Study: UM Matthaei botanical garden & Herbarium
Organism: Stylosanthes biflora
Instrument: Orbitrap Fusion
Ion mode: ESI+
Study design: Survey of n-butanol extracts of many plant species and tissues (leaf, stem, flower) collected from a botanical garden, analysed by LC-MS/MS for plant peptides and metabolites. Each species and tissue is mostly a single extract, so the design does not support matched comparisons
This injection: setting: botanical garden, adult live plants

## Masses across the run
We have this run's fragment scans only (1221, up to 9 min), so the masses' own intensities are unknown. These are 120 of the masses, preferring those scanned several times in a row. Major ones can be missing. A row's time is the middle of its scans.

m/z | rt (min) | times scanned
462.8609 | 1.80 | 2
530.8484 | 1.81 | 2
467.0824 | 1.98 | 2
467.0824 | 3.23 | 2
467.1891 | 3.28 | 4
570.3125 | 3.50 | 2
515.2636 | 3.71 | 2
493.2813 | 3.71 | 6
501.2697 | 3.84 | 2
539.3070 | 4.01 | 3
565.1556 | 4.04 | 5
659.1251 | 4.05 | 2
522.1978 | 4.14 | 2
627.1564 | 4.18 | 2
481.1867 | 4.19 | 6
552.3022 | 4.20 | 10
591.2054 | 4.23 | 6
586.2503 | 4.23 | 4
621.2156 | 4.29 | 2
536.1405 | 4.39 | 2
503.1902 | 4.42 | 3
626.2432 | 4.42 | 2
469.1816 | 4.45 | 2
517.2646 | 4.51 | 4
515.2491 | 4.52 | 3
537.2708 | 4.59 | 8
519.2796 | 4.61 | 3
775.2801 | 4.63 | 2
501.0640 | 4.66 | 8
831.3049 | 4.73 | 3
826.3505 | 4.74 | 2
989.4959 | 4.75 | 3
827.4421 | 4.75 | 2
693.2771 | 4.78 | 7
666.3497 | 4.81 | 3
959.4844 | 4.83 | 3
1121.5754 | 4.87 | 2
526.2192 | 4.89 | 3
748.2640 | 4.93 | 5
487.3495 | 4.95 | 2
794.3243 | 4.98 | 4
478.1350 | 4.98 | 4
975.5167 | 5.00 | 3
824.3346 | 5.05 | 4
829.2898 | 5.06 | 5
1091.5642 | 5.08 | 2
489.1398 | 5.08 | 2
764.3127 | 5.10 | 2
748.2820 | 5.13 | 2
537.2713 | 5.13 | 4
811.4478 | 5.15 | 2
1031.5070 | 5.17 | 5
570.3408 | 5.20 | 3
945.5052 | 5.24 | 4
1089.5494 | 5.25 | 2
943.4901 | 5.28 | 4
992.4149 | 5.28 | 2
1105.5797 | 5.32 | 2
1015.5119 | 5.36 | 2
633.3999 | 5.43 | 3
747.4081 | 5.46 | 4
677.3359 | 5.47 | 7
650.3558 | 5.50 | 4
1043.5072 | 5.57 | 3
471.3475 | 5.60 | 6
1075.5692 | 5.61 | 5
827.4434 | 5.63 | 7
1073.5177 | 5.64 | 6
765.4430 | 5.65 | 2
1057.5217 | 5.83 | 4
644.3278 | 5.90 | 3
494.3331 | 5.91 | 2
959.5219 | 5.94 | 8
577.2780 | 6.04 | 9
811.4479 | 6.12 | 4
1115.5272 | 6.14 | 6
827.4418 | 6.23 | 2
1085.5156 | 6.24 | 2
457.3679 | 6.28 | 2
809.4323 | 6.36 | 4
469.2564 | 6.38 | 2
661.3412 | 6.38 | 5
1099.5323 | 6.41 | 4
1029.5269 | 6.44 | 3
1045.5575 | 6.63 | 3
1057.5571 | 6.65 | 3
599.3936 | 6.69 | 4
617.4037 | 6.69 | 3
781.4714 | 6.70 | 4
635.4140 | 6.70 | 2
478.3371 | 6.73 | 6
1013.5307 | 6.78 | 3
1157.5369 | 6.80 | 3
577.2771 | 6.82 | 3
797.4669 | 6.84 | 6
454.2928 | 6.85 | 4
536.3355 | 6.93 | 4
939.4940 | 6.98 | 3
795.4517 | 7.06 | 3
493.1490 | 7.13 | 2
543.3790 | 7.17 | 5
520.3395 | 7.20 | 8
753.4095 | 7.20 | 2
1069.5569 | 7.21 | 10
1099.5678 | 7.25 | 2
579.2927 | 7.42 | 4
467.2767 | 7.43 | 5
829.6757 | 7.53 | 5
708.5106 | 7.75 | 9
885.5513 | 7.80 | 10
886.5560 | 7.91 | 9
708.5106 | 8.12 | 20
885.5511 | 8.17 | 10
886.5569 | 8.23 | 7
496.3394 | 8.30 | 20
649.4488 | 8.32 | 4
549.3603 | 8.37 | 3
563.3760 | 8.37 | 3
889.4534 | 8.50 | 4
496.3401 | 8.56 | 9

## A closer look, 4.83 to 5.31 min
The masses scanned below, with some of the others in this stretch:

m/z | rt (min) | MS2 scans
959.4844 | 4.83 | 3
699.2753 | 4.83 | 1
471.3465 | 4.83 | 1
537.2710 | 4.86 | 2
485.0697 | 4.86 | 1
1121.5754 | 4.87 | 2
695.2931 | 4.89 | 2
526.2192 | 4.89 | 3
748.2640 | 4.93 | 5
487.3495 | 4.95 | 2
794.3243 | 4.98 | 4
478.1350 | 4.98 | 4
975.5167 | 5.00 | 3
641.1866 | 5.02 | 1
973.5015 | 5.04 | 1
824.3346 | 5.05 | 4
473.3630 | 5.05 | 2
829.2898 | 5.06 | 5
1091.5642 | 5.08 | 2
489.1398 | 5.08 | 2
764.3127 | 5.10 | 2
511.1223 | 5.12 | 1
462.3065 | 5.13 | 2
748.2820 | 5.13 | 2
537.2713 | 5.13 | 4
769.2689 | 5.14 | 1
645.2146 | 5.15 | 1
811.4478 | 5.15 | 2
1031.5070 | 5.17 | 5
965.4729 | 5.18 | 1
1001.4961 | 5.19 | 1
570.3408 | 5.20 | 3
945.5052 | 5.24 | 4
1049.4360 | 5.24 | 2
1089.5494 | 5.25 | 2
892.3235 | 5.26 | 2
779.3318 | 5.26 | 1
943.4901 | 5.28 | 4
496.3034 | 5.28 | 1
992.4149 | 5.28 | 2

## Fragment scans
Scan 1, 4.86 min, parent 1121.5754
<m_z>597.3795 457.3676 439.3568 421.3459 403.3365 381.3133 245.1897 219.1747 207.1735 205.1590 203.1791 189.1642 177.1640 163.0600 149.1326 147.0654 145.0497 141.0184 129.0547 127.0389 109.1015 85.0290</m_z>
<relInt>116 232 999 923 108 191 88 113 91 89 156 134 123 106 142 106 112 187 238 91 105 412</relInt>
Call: Tentatively CC1OC(OC2C(OC3C(OC4CCC5(C)C(CCC6(C)C5CC=C5C7CC(C)(C)C(O)C(OC8OC(CO)C(O)C(O)C8O)C7(C)CCC56C)C4(C)CO)OC(C(=O)O)C(O)C3O)OC(CO)C(O)C2O)C(O)C(O)C1O or a related isomer (C54H88O24, [M+H]+). Estimated probability 0.52.
Peak assignments: 85.0290 = C4H5O2+; 109.1015 = C8H13+; 127.0389 = C6H7O3+; 129.0547 = C6H9O3+; 141.0184 = C6H5O4+; 145.0497 = C6H9O4+; 147.0654 = C6H11O4+; 149.1326 = C11H17+; 163.0600 = C6H11O5+; 177.1640 = C13H21+; 189.1642 = C14H21+; 203.1791 = C15H23+; 205.1590 = C14H21O+; 207.1735 = C14H23O+; 219.1747 = C15H23O+; 245.1897 = C17H25O+; 403.3365 = C30H43+; 421.3459 = C30H45O+; 439.3568 = C30H47O2+; 457.3676 = C30H49O3+

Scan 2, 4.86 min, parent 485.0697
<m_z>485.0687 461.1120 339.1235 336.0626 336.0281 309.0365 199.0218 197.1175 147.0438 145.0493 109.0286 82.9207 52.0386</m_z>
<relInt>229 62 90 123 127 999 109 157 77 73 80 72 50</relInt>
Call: Likely Scutellarein-7-glucuronide, O=C(O)C1OC(Oc2cc3oc(-c4ccc(O)cc4)cc(=O)c3c(O)c2O)C(O)C(O)C1O or a close isomer (C21H18O12, [M+Na]+). Estimated probability 0.75.
Peak assignments: 109.0286 = C6H5O2+; 145.0493 = C6H9O4+; 147.0438 = C9H7O2+; 199.0218 = C6H8NaO6+; 309.0365 = C15H10NaO6+; 336.0626 = C19H12O6+•; 485.0687 = C21H18NaO12+ precursor
Structure candidates for C21H18O12 [M+Na]+, most likely first: 17% Scutellarein-7-glucuronide, O=C(O)C1OC(Oc2cc3oc(-c4ccc(O)cc4)cc(=O)c3c(O)c2O)C(O)C(O)C1O; 7% Kaempferol 3-glucuronide, O=C(O)C1OC(Oc2c(-c3ccc(O)cc3)oc3cc(O)cc(O)c3c2=O)C(O)C(O)C1O; 6% Luteolin 7-glucuronide, O=C(O)C1OC(Oc2cc(O)c3c(=O)cc(-c4ccc(O)c(O)c4)oc3c2)C(O)C(O)C1O; 70% other

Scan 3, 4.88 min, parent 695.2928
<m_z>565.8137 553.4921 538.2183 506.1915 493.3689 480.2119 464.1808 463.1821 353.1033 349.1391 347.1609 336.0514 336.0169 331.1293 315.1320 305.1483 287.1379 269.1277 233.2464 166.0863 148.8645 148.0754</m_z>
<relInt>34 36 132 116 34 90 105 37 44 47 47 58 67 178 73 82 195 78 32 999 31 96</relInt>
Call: Likely formula C35H42N4O11 ([M+H]+, ion C35H43N4O11+). Estimated probability 0.94.
Peak assignments: 148.0754 = C9H10NO+; 166.0863 = C9H12NO2+; 269.1277 = C16H17N2O2+; 287.1379 = C16H19N2O3+; 305.1483 = C16H21N2O4+; 331.1293 = C17H19N2O5+; 336.0514 = C18H10NO6+; 347.1609 = C18H23N2O5+; 349.1391 = C17H21N2O6+; 464.1808 = C25H26N3O6+; 480.2119 = C26H30N3O6+; 506.1915 = C27H28N3O7+; 538.2183 = C28H32N3O8+

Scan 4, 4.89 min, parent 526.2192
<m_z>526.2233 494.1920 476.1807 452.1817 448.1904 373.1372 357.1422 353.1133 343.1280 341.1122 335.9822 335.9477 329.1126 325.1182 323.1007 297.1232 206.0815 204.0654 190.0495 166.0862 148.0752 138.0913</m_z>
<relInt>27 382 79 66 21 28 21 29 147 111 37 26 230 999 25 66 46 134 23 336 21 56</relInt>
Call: Likely formula C27H31N3O8 ([M+H]+, ion C27H32N3O8+). Estimated probability 0.85.
Peak assignments: 138.0913 = C8H12NO+; 166.0862 = C9H12NO2+; 204.0654 = C11H10NO3+; 206.0815 = C11H12NO3+; 297.1232 = C17H17N2O3+; 325.1182 = C18H17N2O4+; 329.1126 = C17H17N2O5+; 341.1122 = C18H17N2O5+; 343.1280 = C18H19N2O5+; 452.1817 = C24H26N3O6+; 476.1807 = C26H26N3O6+; 494.1920 = C26H28N3O7+; 526.2233 = C27H32N3O8+ precursor

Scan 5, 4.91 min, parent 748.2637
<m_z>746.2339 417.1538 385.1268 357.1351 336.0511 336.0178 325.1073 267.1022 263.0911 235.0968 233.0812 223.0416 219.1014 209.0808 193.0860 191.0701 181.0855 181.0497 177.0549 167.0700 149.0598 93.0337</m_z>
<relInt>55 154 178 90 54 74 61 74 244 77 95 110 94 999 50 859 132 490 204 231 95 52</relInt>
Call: Small ions: 93.0337 C6H5O+. Ranked ion formulas (unconfirmed): C32H46NO19+ 0.29.

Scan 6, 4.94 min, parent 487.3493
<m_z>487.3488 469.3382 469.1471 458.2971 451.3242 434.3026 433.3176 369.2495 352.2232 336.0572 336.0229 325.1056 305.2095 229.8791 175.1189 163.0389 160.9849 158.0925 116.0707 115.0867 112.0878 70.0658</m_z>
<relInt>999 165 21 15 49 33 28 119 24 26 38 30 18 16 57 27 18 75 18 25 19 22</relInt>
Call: Likely formula C24H46N4O6 ([M+H]+, ion C24H47N4O6+). Estimated probability 0.94.
Peak assignments: 70.0658 = C4H8N+; 112.0878 = C5H10N3+; 115.0867 = C5H11N2O+; 116.0707 = C5H10NO2+; 158.0925 = C6H12N3O2+; 163.0389 = C9H7O3+; 175.1189 = C6H15N4O2+; 352.2232 = C20H32O5+•; 369.2495 = C18H33N4O4+; 433.3176 = C24H41N4O3+; 434.3026 = C24H40N3O4+; 469.3382 = C24H45N4O5+; 487.3488 = C24H47N4O6+ precursor

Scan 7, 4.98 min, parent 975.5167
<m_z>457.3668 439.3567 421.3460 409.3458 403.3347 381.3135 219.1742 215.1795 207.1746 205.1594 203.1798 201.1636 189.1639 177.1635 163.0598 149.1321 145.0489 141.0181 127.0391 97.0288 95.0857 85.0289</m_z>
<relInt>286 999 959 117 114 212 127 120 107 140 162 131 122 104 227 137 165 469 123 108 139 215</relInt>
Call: Likely formula C48H78O20 ([M+H]+, ion C48H79O20+). Estimated probability 0.93.
Peak assignments: 85.0289 = C4H5O2+; 95.0857 = C7H11+; 97.0288 = C5H5O2+; 127.0391 = C6H7O3+; 141.0181 = C6H5O4+; 145.0489 = C6H9O4+; 149.1321 = C11H17+; 163.0598 = C6H11O5+; 177.1635 = C13H21+; 189.1639 = C14H21+; 201.1636 = C15H21+; 203.1798 = C15H23+; 205.1594 = C14H21O+; 207.1746 = C14H23O+; 215.1795 = C16H23+; 219.1742 = C15H23O+; 403.3347 = C30H43+; 409.3458 = C29H45O+; 421.3460 = C30H45O+; 439.3567 = C30H47O2+; 457.3668 = C30H49O3+

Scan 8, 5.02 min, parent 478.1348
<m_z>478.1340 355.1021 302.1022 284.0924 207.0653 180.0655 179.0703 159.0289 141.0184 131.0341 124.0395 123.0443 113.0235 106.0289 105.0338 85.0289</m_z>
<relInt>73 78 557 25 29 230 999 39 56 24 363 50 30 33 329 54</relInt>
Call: Tentative composition C22H24NO11+. Estimated probability 0.51.
Peak assignments: 85.0289 = C4H5O2+; 105.0338 = C7H5O+; 123.0443 = C7H7O2+; 124.0395 = C6H6NO2+; 141.0184 = C6H5O4+; 179.0703 = C10H11O3+; 180.0655 = C9H10NO3+; 302.1022 = C16H16NO5+; 355.1021 = C16H19O9+; 478.1340 = C22H24NO11+ precursor

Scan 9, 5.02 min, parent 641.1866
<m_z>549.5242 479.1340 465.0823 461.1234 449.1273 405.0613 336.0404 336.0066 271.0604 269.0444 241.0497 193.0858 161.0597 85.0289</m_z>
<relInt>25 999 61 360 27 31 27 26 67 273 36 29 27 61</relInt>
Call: Likely formula C32H32O14 ([M+H]+, ion C32H33O14+). Estimated probability 0.82.
Peak assignments: 85.0289 = C4H5O2+; 269.0444 = C15H9O5+; 271.0604 = C15H11O5+; 461.1234 = C26H21O8+; 465.0823 = C24H17O10+; 479.1340 = C26H23O9+

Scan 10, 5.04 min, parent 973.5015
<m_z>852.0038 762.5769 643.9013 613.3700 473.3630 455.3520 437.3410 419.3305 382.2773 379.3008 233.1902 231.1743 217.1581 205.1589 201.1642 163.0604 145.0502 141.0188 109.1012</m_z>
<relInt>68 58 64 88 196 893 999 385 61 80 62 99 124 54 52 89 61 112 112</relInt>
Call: Likely formula C48H76O20 ([M+H]+, ion C48H77O20+). Estimated probability 0.75.
Peak assignments: 109.1012 = C8H13+; 141.0188 = C6H5O4+; 145.0502 = C6H9O4+; 163.0604 = C6H11O5+; 201.1642 = C15H21+; 205.1589 = C14H21O+; 217.1581 = C15H21O+; 231.1743 = C16H23O+; 233.1902 = C16H25O+; 379.3008 = C27H39O+; 419.3305 = C30H43O+; 437.3410 = C30H45O2+; 455.3520 = C30H47O3+; 473.3630 = C30H49O4+

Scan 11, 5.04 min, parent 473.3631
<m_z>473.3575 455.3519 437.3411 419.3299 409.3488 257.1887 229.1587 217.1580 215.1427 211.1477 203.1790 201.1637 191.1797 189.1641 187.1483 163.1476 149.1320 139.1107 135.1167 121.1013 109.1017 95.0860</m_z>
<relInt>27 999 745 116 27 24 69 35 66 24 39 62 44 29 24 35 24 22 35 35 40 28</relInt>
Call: Composition C30H49O4+; not identified further. Estimated probability 1.00.
Peak assignments: 191.1797 = C14H23+; 201.1637 = C15H21+; 215.1427 = C15H19O+; 229.1587 = C16H21O+; 419.3299 = C30H43O+; 437.3411 = C30H45O2+; 455.3519 = C30H47O3+; 473.3575 = C30H49O4+ precursor

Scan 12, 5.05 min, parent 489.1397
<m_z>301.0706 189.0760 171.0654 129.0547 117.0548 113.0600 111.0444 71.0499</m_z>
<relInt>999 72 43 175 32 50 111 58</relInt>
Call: Likely formula C24H24O11 ([M+H]+, ion C24H25O11+). Estimated probability 0.72. Likely class: Flavonoids.
Peak assignments: 71.0499 = C4H7O+; 111.0444 = C6H7O2+; 113.0600 = C6H9O2+; 129.0547 = C6H9O3+; 171.0654 = C8H11O4+; 189.0760 = C8H13O5+; 301.0706 = C16H13O6+
Structure candidates for C24H24O11 [M+H]+, most likely first: 14% COc1ccc(-c2oc3cc(OC4OC(C)C(OC(C)=O)C(O)C4O)cc(O)c3c(=O)c2O)cc1; 86% other

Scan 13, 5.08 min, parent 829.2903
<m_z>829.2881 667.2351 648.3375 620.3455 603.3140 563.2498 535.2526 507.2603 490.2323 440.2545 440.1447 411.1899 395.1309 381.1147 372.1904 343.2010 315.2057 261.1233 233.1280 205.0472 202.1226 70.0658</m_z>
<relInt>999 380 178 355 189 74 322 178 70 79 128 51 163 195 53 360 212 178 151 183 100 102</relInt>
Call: Losses from the precursor: C6H10O5 to 667.2351. Small ions: 70.0658 C4H8N+.

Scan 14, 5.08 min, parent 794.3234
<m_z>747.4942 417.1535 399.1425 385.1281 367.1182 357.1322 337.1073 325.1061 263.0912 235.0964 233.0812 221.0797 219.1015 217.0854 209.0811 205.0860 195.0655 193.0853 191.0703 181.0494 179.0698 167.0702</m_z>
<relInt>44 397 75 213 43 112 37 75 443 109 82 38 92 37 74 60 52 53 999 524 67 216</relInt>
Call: Likely formula C38H48O17 ([M+NH4]+, ion C38H52NO17+). Estimated probability 0.94.
Peak assignments: 167.0702 = C9H11O3+; 179.0698 = C10H11O3+; 181.0494 = C9H9O4+; 191.0703 = C11H11O3+; 193.0853 = C11H13O3+; 195.0655 = C10H11O4+; 205.0860 = C12H13O3+; 209.0811 = C11H13O4+; 219.1015 = C13H15O3+; 233.0812 = C13H13O4+; 235.0964 = C13H15O4+; 263.0912 = C14H15O5+; 325.1061 = C19H17O5+; 357.1322 = C20H21O6+; 367.1182 = C21H19O6+; 385.1281 = C21H21O7+; 399.1425 = C22H23O7+; 417.1535 = C22H25O8+

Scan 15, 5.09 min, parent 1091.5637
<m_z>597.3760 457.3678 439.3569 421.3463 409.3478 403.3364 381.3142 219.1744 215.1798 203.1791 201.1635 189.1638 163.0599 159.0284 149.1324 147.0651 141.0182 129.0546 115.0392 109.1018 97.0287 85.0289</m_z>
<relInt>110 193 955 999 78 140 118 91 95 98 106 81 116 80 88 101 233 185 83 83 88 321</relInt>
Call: Likely formula C53H86O23 ([M+H]+, ion C53H87O23+). Estimated probability 0.94.
Peak assignments: 85.0289 = C4H5O2+; 97.0287 = C5H5O2+; 109.1018 = C8H13+; 115.0392 = C5H7O3+; 129.0546 = C6H9O3+; 141.0182 = C6H5O4+; 147.0651 = C6H11O4+; 149.1324 = C11H17+; 159.0284 = C6H7O5+; 163.0599 = C6H11O5+; 189.1638 = C14H21+; 201.1635 = C15H21+; 203.1791 = C15H23+; 215.1798 = C16H23+; 219.1744 = C15H23O+; 381.3142 = C27H41O+; 403.3364 = C30H43+; 409.3478 = C29H45O+; 421.3463 = C30H45O+; 439.3569 = C30H47O2+; 457.3678 = C30H49O3+
Structure candidates for C53H86O23 [M+H]+, most likely first: 16% Kudzusaponin SA3, CC1OC(OC2C(OC3C(OC4CCC5(C)C(CCC6(C)C5CC=C5C7CC(C)(C)C(O)C(OC8OCC(O)C(O)C8O)C7(C)CCC56C)C4(C)CO)OC(C(=O)O)C(O)C3O)OC(CO)C(O)C2O)C(O)C(O)C1O; 84% other

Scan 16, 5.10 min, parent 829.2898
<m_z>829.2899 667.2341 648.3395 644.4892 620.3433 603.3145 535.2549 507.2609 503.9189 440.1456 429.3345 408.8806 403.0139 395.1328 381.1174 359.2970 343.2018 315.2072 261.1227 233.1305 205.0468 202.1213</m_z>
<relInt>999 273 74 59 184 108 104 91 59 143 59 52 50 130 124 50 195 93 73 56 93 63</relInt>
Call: Likely formula C39H50O18 ([M+Na]+, ion C39H50NaO18+). A better scan would help confirm this. Estimated probability 0.91.
Peak assignments: 205.0468 = C9H10NaO4+; 343.2018 = C23H28NaO+; 507.2609 = C27H39O9+; 535.2549 = C28H39O10+; 667.2341 = C33H40NaO13+; 829.2899 = C39H50NaO18+ precursor
Structure candidates for C39H50O18 [M+Na]+, most likely first: 26% COc1cc(C2OCC3C(c4cc(OC)c(OC(CO)C(O)c5cc(OC)c(OC6OC(CO)C(O)C(O)C6O)c(OC)c5)c(OC)c4)OCC23)cc(OC)c1O; 6% COc1cc(C(O)C(CO)Oc2c(OC)cc(C3OCC4C(c5cc(OC)c(OC6OC(CO)C(O)C(O)C6O)c(OC)c5)OCC34)cc2OC)cc(OC)c1O; 68% other

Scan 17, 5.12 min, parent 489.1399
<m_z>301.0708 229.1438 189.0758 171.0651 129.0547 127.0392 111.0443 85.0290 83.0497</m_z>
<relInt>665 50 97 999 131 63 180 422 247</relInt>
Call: Likely formula C24H24O11 ([M+H]+, ion C24H25O11+). Estimated probability 0.73.
Peak assignments: 83.0497 = C5H7O+; 85.0290 = C4H5O2+; 111.0443 = C6H7O2+; 127.0392 = C6H7O3+; 129.0547 = C6H9O3+; 171.0651 = C8H11O4+; 189.0758 = C8H13O5+; 301.0708 = C16H13O6+

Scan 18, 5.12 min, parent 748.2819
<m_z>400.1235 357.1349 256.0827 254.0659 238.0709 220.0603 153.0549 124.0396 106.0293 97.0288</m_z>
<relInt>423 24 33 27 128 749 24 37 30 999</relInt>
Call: Tentative composition C36H46NO16+. Another ion of the same compound would help confirm this. Estimated probability 0.60.
Peak assignments: 97.0288 = C5H5O2+; 220.0603 = C11H10NO4+; 238.0709 = C11H12NO5+; 400.1235 = C17H22NO10+

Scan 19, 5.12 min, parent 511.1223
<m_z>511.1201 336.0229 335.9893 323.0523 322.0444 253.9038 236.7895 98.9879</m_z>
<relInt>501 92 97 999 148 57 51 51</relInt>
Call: Comes out with scan 12, and the two masses fit one molecule, C24H24O11, as [M+H]+ there and [M+Na]+ here. That would make the ion C24H24NaO11+.
Peak assignments: 322.0444 = C16H11NaO6+•; 323.0523 = C16H12NaO6+; 511.1201 = C24H24NaO11+ precursor

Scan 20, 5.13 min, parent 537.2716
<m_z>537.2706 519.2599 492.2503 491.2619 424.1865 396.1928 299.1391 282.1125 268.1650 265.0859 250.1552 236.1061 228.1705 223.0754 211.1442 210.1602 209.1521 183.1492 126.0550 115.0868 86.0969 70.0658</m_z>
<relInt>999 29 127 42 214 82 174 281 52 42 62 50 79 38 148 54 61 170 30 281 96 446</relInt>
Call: Likely formula C29H36N4O6 ([M+H]+, ion C29H37N4O6+). Estimated probability 0.95.
Peak assignments: 70.0658 = C4H8N+; 86.0969 = C5H12N+; 115.0868 = C5H11N2O+; 126.0550 = C6H8NO2+; 183.1492 = C10H19N2O+; 209.1521 = C11H19N3O+•; 210.1602 = C11H20N3O+; 211.1442 = C11H19N2O2+; 223.0754 = C15H11O2+; 228.1705 = C11H22N3O2+; 250.1552 = C13H20N3O2+; 265.0859 = C17H13O3+; 268.1650 = C13H22N3O3+; 282.1125 = C17H16NO3+; 299.1391 = C17H19N2O3+; 396.1928 = C22H26N3O4+; 424.1865 = C23H26N3O5+; 492.2503 = C28H34N3O5+; 519.2599 = C29H35N4O5+; 537.2706 = C29H37N4O6+ precursor

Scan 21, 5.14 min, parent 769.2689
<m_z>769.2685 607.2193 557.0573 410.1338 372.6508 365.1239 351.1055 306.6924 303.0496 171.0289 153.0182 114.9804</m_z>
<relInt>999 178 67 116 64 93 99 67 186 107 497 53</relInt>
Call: Likely formula C37H46O16 ([M+Na]+, ion C37H46NaO16+). Estimated probability 0.88. Likely class: Lignan glycosides. A better scan would help confirm this.
Peak assignments: 153.0182 = C7H5O4+; 171.0289 = C7H7O5+; 303.0496 = C15H11O7+; 351.1055 = C15H20NaO8+; 365.1239 = C18H21O8+; 410.1338 = C21H23NaO7+•; 557.0573 = C23H18NaO15+; 769.2685 = C37H46NaO16+ precursor

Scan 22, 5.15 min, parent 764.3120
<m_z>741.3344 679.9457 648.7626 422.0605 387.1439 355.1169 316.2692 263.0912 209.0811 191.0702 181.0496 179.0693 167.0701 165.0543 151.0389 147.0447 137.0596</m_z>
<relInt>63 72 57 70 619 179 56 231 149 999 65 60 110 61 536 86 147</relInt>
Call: Elutes with scan 21, and together they fit one molecule, C37H46O16, as [M+Na]+ there and [M+NH4]+ here. Tentatively COc1cc(C2OC(c3cc(OC)c(OC(CO)C(O)c4ccc(OC5OC(CO)C(O)C(O)C5O)c(OC)c4)c(OC)c3)C3COCC23)ccc1O or a related isomer (C37H46O16, [M+NH4]+). Estimated probability 0.52. Likely class: Lignan glycosides.
Peak assignments: 137.0596 = C8H9O2+; 147.0447 = C9H7O2+; 151.0389 = C8H7O3+; 165.0543 = C9H9O3+; 167.0701 = C9H11O3+; 181.0496 = C9H9O4+; 191.0702 = C11H11O3+; 209.0811 = C11H13O4+; 263.0912 = C14H15O5+; 355.1169 = C20H19O6+; 387.1439 = C21H23O7+

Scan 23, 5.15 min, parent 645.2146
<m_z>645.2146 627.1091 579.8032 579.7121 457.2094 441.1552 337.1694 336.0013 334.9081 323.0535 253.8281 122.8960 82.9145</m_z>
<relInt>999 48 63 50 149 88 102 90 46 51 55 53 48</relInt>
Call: Tentative composition C30H38NaO14+.

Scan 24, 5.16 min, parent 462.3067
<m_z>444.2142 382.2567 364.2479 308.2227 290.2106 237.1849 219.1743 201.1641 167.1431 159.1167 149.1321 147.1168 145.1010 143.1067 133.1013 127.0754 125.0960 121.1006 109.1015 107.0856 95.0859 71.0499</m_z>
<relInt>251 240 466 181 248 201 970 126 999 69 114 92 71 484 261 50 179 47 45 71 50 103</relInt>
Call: Tentative composition C23H44NO8+. A better scan would help confirm this. Estimated probability 0.78.
Peak assignments: 71.0499 = C4H7O+; 95.0859 = C7H11+; 107.0856 = C8H11+; 109.1015 = C8H13+; 121.1006 = C9H13+; 125.0960 = C8H13O+; 127.0754 = C7H11O2+; 133.1013 = C10H13+; 143.1067 = C8H15O2+; 145.1010 = C11H13+; 147.1168 = C11H15+; 149.1321 = C11H17+; 159.1167 = C12H15+; 167.1431 = C11H19O+; 201.1641 = C15H21+; 219.1743 = C15H23O+; 237.1849 = C15H25O2+; 364.2479 = C21H34NO4+

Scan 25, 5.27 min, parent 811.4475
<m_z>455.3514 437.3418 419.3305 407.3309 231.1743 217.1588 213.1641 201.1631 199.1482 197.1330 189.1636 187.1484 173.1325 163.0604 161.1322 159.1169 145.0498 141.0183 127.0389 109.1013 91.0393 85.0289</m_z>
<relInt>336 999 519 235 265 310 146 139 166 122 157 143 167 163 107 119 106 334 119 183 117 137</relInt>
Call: Likely formula C42H66O15 ([M+H]+, ion C42H67O15+). Estimated probability 0.79.
Peak assignments: 85.0289 = C4H5O2+; 91.0393 = C3H7O3+; 109.1013 = C8H13+; 127.0389 = C6H7O3+; 141.0183 = C6H5O4+; 145.0498 = C6H9O4+; 159.1169 = C12H15+; 161.1322 = C12H17+; 163.0604 = C6H11O5+; 173.1325 = C13H17+; 187.1484 = C14H19+; 189.1636 = C14H21+; 197.1330 = C15H17+; 199.1482 = C15H19+; 201.1631 = C15H21+; 213.1641 = C16H21+; 217.1588 = C15H21O+; 231.1743 = C16H23O+; 407.3309 = C29H43O+; 419.3305 = C30H43O+; 437.3418 = C30H45O2+; 455.3514 = C30H47O3+
Structure candidates for C42H66O15 [M+H]+, most likely first: 12% Azukisaponin III, CC1(C(=O)O)CCC2(C)CCC3(C)C(=CCC4C5(C)CCC(OC6OC(C(=O)O)C(O)C(O)C6OC6OC(CO)C(O)C(O)C6O)C(C)(CO)C5CCC43C)C2C1; 88% other

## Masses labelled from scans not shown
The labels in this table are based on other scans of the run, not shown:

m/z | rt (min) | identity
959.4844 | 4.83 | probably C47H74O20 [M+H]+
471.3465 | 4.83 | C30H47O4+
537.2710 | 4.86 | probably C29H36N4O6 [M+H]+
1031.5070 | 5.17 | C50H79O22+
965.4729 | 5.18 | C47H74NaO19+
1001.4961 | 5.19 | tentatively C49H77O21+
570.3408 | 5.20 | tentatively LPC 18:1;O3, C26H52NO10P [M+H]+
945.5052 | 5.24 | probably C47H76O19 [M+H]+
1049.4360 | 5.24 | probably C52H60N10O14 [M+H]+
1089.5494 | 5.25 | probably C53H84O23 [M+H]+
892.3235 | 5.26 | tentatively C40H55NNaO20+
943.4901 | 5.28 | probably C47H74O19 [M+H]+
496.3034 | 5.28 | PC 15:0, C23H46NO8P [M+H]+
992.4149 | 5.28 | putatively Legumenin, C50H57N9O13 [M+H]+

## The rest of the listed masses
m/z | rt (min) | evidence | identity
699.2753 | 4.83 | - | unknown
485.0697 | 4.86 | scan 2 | likely Scutellarein-7-glucuronide or an isomer, C21H18O12 [M+Na]+
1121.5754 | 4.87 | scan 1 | tentatively CC1OC(OC2C(OC3C(OC4CCC5(C)C(CCC6(C)C5CC=C5C7CC(C)(C)C(O)C(OC8OC(CO)C(O)C(O)C8O)C7(C)CCC56C)C4(C)CO)OC(C(=O)O)C(O)C3O)OC(CO)C(O)C2O)C(O)C(O)C1O or an isomer, C54H88O24 [M+H]+
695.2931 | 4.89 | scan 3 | probably C35H42N4O11 [M+H]+
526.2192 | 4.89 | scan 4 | probably C27H31N3O8 [M+H]+
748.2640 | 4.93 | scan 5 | unknown
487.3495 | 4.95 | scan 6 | probably C24H46N4O6 [M+H]+
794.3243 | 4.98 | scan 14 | probably C38H48O17 [M+NH4]+
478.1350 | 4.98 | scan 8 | tentatively C22H24NO11+
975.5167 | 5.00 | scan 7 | probably C48H78O20 [M+H]+
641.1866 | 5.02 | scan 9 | probably C32H32O14 [M+H]+
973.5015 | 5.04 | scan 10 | probably C48H76O20 [M+H]+
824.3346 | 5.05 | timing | probably [M+NH4]+ of the molecule that gives 829.2898 (C39H50O18)
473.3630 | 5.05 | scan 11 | C30H49O4+
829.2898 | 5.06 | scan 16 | probably C39H50O18 [M+Na]+
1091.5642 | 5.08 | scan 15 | probably C53H86O23 [M+H]+
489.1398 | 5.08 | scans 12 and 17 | probably C24H24O11 [M+H]+
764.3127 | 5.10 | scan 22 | tentatively COc1cc(C2OC(c3cc(OC)c(OC(CO)C(O)c4ccc(OC5OC(CO)C(O)C(O)C5O)c(OC)c4)c(OC)c3)C3COCC23)ccc1O or an isomer, C37H46O16 [M+NH4]+
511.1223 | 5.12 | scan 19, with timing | probably [M+Na]+ of the molecule that gives 489.1398 (C24H24O11)
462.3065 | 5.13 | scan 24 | tentatively C23H44NO8+
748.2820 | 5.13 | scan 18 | tentatively C36H46NO16+
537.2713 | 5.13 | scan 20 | probably C29H36N4O6 [M+H]+
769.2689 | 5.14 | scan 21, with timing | probably [M+Na]+ of the molecule that gives 764.3127 (C37H46O16)
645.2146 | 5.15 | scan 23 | tentatively C30H38NaO14+
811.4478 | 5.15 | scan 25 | probably C42H66O15 [M+H]+
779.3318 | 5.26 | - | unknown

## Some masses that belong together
- At 5.06 min, 2 masses probably come from one molecule, C39H50O18: 829.2898 [M+Na]+ and 824.3346 [M+NH4]+.
- At 5.08 min, 2 masses probably come from one molecule, C24H24O11: 489.1398 [M+H]+ and 511.1223 [M+Na]+.
- At 5.10 min, 2 masses probably come from one molecule, tentatively COc1cc(C2OC(c3cc(OC)c(OC(CO)C(O)c4ccc(OC5OC(CO)C(O)C(O)C5O)c(OC)c4)c(OC)c3)C3COCC23)ccc1O or an isomer (C37H46O16): 764.3127 [M+NH4]+ and 769.2689 [M+Na]+.